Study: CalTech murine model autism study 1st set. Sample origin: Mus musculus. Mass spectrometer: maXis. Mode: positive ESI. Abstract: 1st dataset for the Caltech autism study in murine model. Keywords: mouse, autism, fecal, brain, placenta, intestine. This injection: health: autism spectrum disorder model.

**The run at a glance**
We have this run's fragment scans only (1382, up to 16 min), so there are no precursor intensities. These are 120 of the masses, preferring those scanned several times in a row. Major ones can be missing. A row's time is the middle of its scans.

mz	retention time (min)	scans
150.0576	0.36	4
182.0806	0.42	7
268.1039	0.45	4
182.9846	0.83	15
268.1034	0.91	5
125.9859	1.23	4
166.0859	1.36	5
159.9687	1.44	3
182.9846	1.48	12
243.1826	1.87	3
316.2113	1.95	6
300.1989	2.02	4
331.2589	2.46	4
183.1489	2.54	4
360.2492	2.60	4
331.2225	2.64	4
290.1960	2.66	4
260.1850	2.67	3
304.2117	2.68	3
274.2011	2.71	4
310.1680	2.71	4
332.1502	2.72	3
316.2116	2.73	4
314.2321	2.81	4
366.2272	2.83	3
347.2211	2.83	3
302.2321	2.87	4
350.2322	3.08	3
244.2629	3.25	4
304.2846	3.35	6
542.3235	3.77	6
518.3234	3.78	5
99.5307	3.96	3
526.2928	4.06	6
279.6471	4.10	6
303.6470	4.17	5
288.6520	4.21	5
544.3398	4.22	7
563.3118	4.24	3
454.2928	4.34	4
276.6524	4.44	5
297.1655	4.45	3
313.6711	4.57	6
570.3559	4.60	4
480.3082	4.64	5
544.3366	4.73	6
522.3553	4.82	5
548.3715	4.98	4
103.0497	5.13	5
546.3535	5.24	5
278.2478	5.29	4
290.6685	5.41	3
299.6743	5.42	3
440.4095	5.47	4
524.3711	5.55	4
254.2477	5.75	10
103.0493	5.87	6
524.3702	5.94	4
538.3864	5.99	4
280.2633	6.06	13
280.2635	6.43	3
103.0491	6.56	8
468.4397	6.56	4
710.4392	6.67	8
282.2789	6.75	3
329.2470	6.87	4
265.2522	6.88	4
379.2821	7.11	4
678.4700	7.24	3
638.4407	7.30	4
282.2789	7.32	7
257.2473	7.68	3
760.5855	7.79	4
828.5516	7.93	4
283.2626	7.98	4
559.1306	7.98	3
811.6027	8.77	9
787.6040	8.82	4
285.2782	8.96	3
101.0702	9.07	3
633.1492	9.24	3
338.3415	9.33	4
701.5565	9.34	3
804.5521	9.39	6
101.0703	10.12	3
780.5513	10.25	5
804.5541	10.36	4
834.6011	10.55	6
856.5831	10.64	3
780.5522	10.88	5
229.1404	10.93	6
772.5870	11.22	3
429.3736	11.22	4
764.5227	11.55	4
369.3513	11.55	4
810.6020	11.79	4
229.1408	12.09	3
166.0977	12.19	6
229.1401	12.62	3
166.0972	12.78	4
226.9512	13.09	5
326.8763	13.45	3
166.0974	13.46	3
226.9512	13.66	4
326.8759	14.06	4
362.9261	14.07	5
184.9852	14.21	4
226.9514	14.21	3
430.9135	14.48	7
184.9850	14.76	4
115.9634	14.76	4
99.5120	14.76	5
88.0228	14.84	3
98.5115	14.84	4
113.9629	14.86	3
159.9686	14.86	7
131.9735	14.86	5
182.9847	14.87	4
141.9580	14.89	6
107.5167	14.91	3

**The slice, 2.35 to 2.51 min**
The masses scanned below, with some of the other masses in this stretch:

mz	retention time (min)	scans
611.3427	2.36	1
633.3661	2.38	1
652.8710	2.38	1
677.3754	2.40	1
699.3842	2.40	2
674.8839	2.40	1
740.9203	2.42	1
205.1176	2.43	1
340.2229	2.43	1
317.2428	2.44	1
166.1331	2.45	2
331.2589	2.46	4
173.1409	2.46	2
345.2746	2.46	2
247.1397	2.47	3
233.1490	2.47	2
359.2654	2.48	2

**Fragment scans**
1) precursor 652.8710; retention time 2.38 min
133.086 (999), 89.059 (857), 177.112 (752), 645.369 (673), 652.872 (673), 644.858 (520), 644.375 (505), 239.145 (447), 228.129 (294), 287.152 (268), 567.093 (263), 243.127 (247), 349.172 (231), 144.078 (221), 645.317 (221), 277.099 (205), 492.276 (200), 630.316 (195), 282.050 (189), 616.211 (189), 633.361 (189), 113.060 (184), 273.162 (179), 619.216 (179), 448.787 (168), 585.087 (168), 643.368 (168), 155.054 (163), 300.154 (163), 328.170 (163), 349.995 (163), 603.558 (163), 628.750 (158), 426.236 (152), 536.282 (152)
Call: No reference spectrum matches. No confident formula. Fragments with one fitting formula: 113.060 C6H9O2+, 89.059 C4H9O2+.

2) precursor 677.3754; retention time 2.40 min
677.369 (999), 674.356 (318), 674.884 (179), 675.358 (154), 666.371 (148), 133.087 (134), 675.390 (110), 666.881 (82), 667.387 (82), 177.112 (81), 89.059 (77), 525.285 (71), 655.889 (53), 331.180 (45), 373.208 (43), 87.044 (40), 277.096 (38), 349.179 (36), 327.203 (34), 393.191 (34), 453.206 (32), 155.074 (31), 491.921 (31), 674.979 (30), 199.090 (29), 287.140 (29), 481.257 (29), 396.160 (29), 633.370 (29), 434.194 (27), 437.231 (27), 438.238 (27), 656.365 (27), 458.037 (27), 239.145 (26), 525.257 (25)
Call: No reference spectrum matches. No confident formula. Fragments with one fitting formula: 89.059 C4H9O2+, 87.044 C4H7O2+.

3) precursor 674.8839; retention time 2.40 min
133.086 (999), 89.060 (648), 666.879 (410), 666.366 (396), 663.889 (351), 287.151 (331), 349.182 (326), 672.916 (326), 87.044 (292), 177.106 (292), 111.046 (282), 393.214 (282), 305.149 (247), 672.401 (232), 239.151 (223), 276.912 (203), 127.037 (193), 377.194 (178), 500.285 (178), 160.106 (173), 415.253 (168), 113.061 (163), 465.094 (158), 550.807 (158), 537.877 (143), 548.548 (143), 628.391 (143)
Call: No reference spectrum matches. No confident formula. Fragments with one fitting formula: 133.086 C6H13O3+, 89.060 C4H9O2+, 87.044 C4H7O2+.

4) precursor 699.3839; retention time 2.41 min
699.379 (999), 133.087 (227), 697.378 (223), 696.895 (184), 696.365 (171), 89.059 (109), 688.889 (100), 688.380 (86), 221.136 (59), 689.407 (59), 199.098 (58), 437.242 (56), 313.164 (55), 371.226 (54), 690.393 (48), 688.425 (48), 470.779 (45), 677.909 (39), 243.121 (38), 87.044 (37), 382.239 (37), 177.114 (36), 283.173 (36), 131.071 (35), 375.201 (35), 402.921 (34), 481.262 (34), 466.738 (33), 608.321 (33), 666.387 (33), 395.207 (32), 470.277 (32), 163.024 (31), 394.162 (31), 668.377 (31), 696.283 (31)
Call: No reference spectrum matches. No confident formula. Mass differences fit C3H9NO2 to 608.321. Fragments with one fitting formula: 89.059 C4H9O2+, 87.044 C4H7O2+.

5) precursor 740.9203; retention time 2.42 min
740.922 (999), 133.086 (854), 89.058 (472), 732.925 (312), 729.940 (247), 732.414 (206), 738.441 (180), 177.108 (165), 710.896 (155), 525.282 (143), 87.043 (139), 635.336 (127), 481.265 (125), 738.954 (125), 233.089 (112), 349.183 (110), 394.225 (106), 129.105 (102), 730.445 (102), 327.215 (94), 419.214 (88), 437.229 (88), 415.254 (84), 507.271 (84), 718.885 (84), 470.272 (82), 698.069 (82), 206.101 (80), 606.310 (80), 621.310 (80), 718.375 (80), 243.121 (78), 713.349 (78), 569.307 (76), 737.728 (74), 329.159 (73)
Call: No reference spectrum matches. No confident formula. Fragments with one fitting formula: 133.086 C6H13O3+, 89.058 C4H9O2+, 87.043 C4H7O2+.

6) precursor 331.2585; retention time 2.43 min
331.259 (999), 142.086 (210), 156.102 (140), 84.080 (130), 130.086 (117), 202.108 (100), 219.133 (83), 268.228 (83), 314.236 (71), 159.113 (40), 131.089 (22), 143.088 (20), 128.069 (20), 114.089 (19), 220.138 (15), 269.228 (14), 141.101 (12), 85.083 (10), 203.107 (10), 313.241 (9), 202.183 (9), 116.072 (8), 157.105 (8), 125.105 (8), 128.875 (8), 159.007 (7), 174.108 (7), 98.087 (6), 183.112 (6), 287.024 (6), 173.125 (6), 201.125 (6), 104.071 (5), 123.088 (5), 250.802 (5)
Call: Ion C17H35N2O4+, likely [M+H]+ of C17H34N2O4; structure open. Estimated probability 0.99.
Assigned peaks: 331.259 = C17H35N2O4+ precursor; 268.228 = C16H30NO2+ loss of CH5NO2; 219.133 = C9H19N2O4+; 202.108 = C9H16NO4+; 159.113 = C7H15N2O2+; 156.102 = C8H14NO2+; 142.086 = C7H12NO2+; 141.101 = C7H13N2O+; 130.086 = C6H12NO2+; 128.069 = C6H10NO2+; 84.080 = C5H10N+

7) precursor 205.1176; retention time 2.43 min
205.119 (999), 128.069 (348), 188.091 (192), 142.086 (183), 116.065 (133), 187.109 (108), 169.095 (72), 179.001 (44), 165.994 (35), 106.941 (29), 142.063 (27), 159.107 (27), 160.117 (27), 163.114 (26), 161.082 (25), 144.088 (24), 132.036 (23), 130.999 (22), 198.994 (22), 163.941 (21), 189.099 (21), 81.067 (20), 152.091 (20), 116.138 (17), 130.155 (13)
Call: Ion formula probably C8H17N2O4+. This spectrum alone may not be enough to confirm it. Estimated probability 0.76.
Candidates for C8H16N2O4 [M+H]+, with the chance of each: 5-amino-2-(2-carboxyethylamino)pentanoic acid, NCCCC(NCCC(=O)O)C(=O)O, p=0.31; 2-amino-5-(2-carboxyethylamino)pentanoic acid, NC(CCCNCCC(=O)O)C(=O)O, p=0.07; NCCCNC(CCC(=O)O)C(=O)O, p=0.05; other, p=0.57
Assigned peaks: 205.119 = C8H17N2O4+ precursor; 188.091 = C8H14NO4+ loss of NH3; 152.091 = C5H14NO4+ loss of C3H3N; 142.086 = C7H12NO2+ loss of CH5NO2; 128.069 = C6H10NO2+ loss of C2H7NO2

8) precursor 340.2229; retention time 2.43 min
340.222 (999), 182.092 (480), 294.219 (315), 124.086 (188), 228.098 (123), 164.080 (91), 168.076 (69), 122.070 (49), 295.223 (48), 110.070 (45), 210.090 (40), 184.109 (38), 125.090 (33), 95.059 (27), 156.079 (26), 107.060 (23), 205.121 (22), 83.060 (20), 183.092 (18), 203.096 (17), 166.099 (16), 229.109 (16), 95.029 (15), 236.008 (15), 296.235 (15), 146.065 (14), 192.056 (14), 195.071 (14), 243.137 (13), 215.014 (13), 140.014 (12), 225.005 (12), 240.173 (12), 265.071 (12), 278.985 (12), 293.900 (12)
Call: Ion C17H30N3O4+, likely [M+H]+ of C17H29N3O4; structure open. Estimated probability 0.95.
Candidates for C17H29N3O4 [M+H]+, with the chance of each: CCCCCCCCOC(=O)CCNC(Cc1cnc[nH]1)C(=O)O (in silico), p=0.20; other, p=0.80
Assigned peaks: 340.222 = C17H30N3O4+ precursor; 228.098 = C9H14N3O4+; 205.121 = C13H17O2+; 182.092 = C8H12N3O2+; 168.076 = C7H10N3O2+; 164.080 = C8H10N3O+; 156.079 = C11H10N+; 124.086 = C6H10N3+; 122.070 = C6H8N3+; 107.060 = C6H7N2+; 95.059 = C5H7N2+; 83.060 = C4H7N2+

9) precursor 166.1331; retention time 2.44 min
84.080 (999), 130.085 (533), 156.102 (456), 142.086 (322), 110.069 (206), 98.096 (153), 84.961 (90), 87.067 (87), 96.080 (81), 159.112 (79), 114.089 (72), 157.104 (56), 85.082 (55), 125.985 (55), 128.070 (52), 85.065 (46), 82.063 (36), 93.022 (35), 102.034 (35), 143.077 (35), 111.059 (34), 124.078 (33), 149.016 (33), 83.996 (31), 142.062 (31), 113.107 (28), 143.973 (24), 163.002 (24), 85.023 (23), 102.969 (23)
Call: Ion formula probably C9H16N3+. Much of the strong signal is not assigned to this ion.

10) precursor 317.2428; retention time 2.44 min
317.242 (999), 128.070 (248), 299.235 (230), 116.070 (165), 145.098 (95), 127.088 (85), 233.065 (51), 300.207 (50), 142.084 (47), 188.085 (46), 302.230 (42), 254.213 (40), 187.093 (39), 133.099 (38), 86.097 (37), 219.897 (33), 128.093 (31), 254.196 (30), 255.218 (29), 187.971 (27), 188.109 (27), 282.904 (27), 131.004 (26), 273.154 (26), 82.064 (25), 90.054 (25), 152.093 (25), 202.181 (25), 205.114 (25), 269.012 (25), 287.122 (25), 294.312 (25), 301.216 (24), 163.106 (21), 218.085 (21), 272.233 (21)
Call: Ion formula probably C16H33N2O4+. A better scan would help confirm this.

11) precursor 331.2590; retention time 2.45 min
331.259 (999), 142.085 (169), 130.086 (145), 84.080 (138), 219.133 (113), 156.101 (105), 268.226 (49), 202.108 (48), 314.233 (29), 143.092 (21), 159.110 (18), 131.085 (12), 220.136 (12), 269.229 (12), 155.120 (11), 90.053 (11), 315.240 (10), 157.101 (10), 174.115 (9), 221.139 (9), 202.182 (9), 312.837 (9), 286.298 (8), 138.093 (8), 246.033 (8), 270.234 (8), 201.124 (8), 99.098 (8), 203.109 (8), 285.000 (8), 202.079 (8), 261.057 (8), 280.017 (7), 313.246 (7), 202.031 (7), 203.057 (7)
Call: Ion C17H35N2O4+, likely [M+H]+ of C17H34N2O4; structure open. Estimated probability 0.98. Likely class: Carboxylic acids and derivatives.
Assigned peaks: 331.259 = C17H35N2O4+ precursor; 314.233 = C17H32NO4+ loss of NH3; 313.246 = C17H33N2O3+ loss of H2O; 268.226 = C16H30NO2+ loss of CH5NO2; 219.133 = C9H19N2O4+; 202.108 = C9H16NO4+; 201.124 = C9H17N2O3+; 157.101 = C12H13+; 156.101 = C8H14NO2+; 142.085 = C7H12NO2+; 131.085 = C10H11+; 130.086 = C6H12NO2+; 84.080 = C5H10N+

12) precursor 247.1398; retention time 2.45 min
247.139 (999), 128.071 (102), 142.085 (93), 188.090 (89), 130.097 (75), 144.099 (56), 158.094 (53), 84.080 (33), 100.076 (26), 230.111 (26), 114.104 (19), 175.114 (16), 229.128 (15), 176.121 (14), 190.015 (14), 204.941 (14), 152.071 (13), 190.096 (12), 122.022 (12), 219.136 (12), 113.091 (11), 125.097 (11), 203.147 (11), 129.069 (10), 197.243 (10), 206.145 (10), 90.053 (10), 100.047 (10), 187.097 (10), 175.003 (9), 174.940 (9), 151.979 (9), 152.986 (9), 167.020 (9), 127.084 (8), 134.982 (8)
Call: Ion C9H19N4O4+, likely [M+H]+ of C9H18N4O4; structure open. Estimated probability 0.99.
Candidates for C9H18N4O4 [M+H]+, with the chance of each: 5-carbamimidamido-2-(2-carboxyethylamino)pentanoic acid, N=C(N)NCCCC(NCCC(=O)O)C(=O)O, p=0.40; Octopine, CC(NC(CCCNC(=N)N)C(=O)O)C(=O)O, p=0.20; other, p=0.40
Assigned peaks: 247.139 = C9H19N4O4+ precursor; 230.111 = C9H16N3O4+ loss of NH3; 229.128 = C9H17N4O3+ loss of H2O; 188.090 = C8H14NO4+ loss of CH5N3; 152.071 = C8H10NO2+; 142.085 = C7H12NO2+; 130.097 = C5H12N3O+; 128.071 = C6H10NO2+; 100.076 = C5H10NO+; 84.080 = C5H10N+

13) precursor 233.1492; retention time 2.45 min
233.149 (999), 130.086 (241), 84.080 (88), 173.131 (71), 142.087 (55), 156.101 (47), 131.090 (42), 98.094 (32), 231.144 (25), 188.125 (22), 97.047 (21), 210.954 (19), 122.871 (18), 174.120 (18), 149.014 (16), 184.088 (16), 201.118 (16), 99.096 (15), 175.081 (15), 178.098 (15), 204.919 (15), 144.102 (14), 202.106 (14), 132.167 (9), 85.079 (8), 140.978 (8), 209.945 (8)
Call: Ion C10H21N2O4+, likely [M+H]+ of C10H20N2O4; structure open. Estimated probability 0.88.
Candidates for C10H20N2O4 [M+H]+, with the chance of each: Ethylenediamine-N,N'-di-a-butyric acid, CCC(NCCNC(CC)C(=O)O)C(=O)O, p=0.18; other, p=0.82
Assigned peaks: 233.149 = C10H21N2O4+ precursor; 202.106 = C9H16NO4+ loss of CH5N; 156.101 = C8H14NO2+ loss of C2H7NO2; 144.102 = C7H14NO2+ loss of C3H7NO2; 142.087 = C7H12NO2+ loss of C3H9NO2; 130.086 = C6H12NO2+; 84.080 = C5H10N+

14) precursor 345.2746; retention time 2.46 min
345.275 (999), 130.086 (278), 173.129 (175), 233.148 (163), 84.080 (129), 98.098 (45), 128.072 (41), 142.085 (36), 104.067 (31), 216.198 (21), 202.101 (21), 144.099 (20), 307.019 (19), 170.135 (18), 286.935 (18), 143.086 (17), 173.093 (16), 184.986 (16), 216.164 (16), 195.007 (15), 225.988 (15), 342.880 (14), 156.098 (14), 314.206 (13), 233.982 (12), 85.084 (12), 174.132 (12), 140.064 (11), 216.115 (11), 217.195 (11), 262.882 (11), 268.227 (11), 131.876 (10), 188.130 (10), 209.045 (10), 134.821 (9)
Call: Ion C18H37N2O4+, likely [M+H]+ of C18H36N2O4; structure open. A better scan would help confirm this. Estimated probability 0.74.
Assigned peaks: 345.275 = C18H37N2O4+ precursor; 233.148 = C10H21N2O4+; 173.129 = C8H17N2O2+; 143.086 = C11H11+; 142.085 = C7H12NO2+; 130.086 = C6H12NO2+; 84.080 = C5H10N+

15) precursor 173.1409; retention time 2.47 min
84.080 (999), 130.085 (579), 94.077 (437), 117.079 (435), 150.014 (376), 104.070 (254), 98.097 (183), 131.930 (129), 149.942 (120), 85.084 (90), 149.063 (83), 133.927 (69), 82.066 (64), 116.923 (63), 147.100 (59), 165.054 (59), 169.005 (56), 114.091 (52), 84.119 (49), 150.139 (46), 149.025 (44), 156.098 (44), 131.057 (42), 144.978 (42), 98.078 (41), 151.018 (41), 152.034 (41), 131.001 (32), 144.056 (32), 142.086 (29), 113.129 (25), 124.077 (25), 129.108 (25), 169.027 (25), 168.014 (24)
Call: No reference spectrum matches. No confident formula. Mass differences fit C4H8 to 117.079. Fragments with one fitting formula: 104.070 C4H10NO2+, 98.097 C6H12N+, 84.080 C5H10N+.

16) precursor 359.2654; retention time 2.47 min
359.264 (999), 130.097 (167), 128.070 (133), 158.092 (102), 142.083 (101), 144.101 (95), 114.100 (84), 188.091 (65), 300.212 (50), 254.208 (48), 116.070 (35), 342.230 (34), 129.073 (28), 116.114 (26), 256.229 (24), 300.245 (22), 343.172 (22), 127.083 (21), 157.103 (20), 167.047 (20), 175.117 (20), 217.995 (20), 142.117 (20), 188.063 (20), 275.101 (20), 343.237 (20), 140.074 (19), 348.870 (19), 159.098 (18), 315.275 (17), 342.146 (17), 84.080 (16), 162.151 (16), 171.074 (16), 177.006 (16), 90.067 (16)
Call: Ion formula probably C17H35N4O4+. This spectrum alone may not be enough to confirm it. Estimated probability 0.56.
Assigned peaks: 359.264 = C17H35N4O4+ precursor; 315.275 = C16H35N4O2+ loss of CO2; 188.091 = C8H14NO4+; 158.092 = C6H12N3O2+; 144.101 = C7H14NO2+; 130.097 = C5H12N3O+; 128.070 = C6H10NO2+; 116.070 = C5H10NO2+; 84.080 = C5H10N+

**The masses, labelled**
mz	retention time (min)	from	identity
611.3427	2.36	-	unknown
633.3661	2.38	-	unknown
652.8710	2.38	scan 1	unknown
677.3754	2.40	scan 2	unknown
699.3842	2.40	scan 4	unknown
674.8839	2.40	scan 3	unknown
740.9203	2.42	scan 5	unknown
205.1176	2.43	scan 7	tentatively C8H17N2O4+
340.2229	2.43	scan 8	probably C17H29N3O4 [M+H]+
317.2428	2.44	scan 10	tentatively C16H33N2O4+
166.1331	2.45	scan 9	tentatively C9H16N3+ (the spectrum may be mixed)
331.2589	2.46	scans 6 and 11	probably C17H34N2O4 [M+H]+
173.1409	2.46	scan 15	unknown
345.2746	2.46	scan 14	probably C18H36N2O4 [M+H]+
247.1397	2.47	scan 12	probably C9H18N4O4 [M+H]+
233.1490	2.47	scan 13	probably C10H20N2O4 [M+H]+
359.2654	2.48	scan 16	tentatively C17H35N4O4+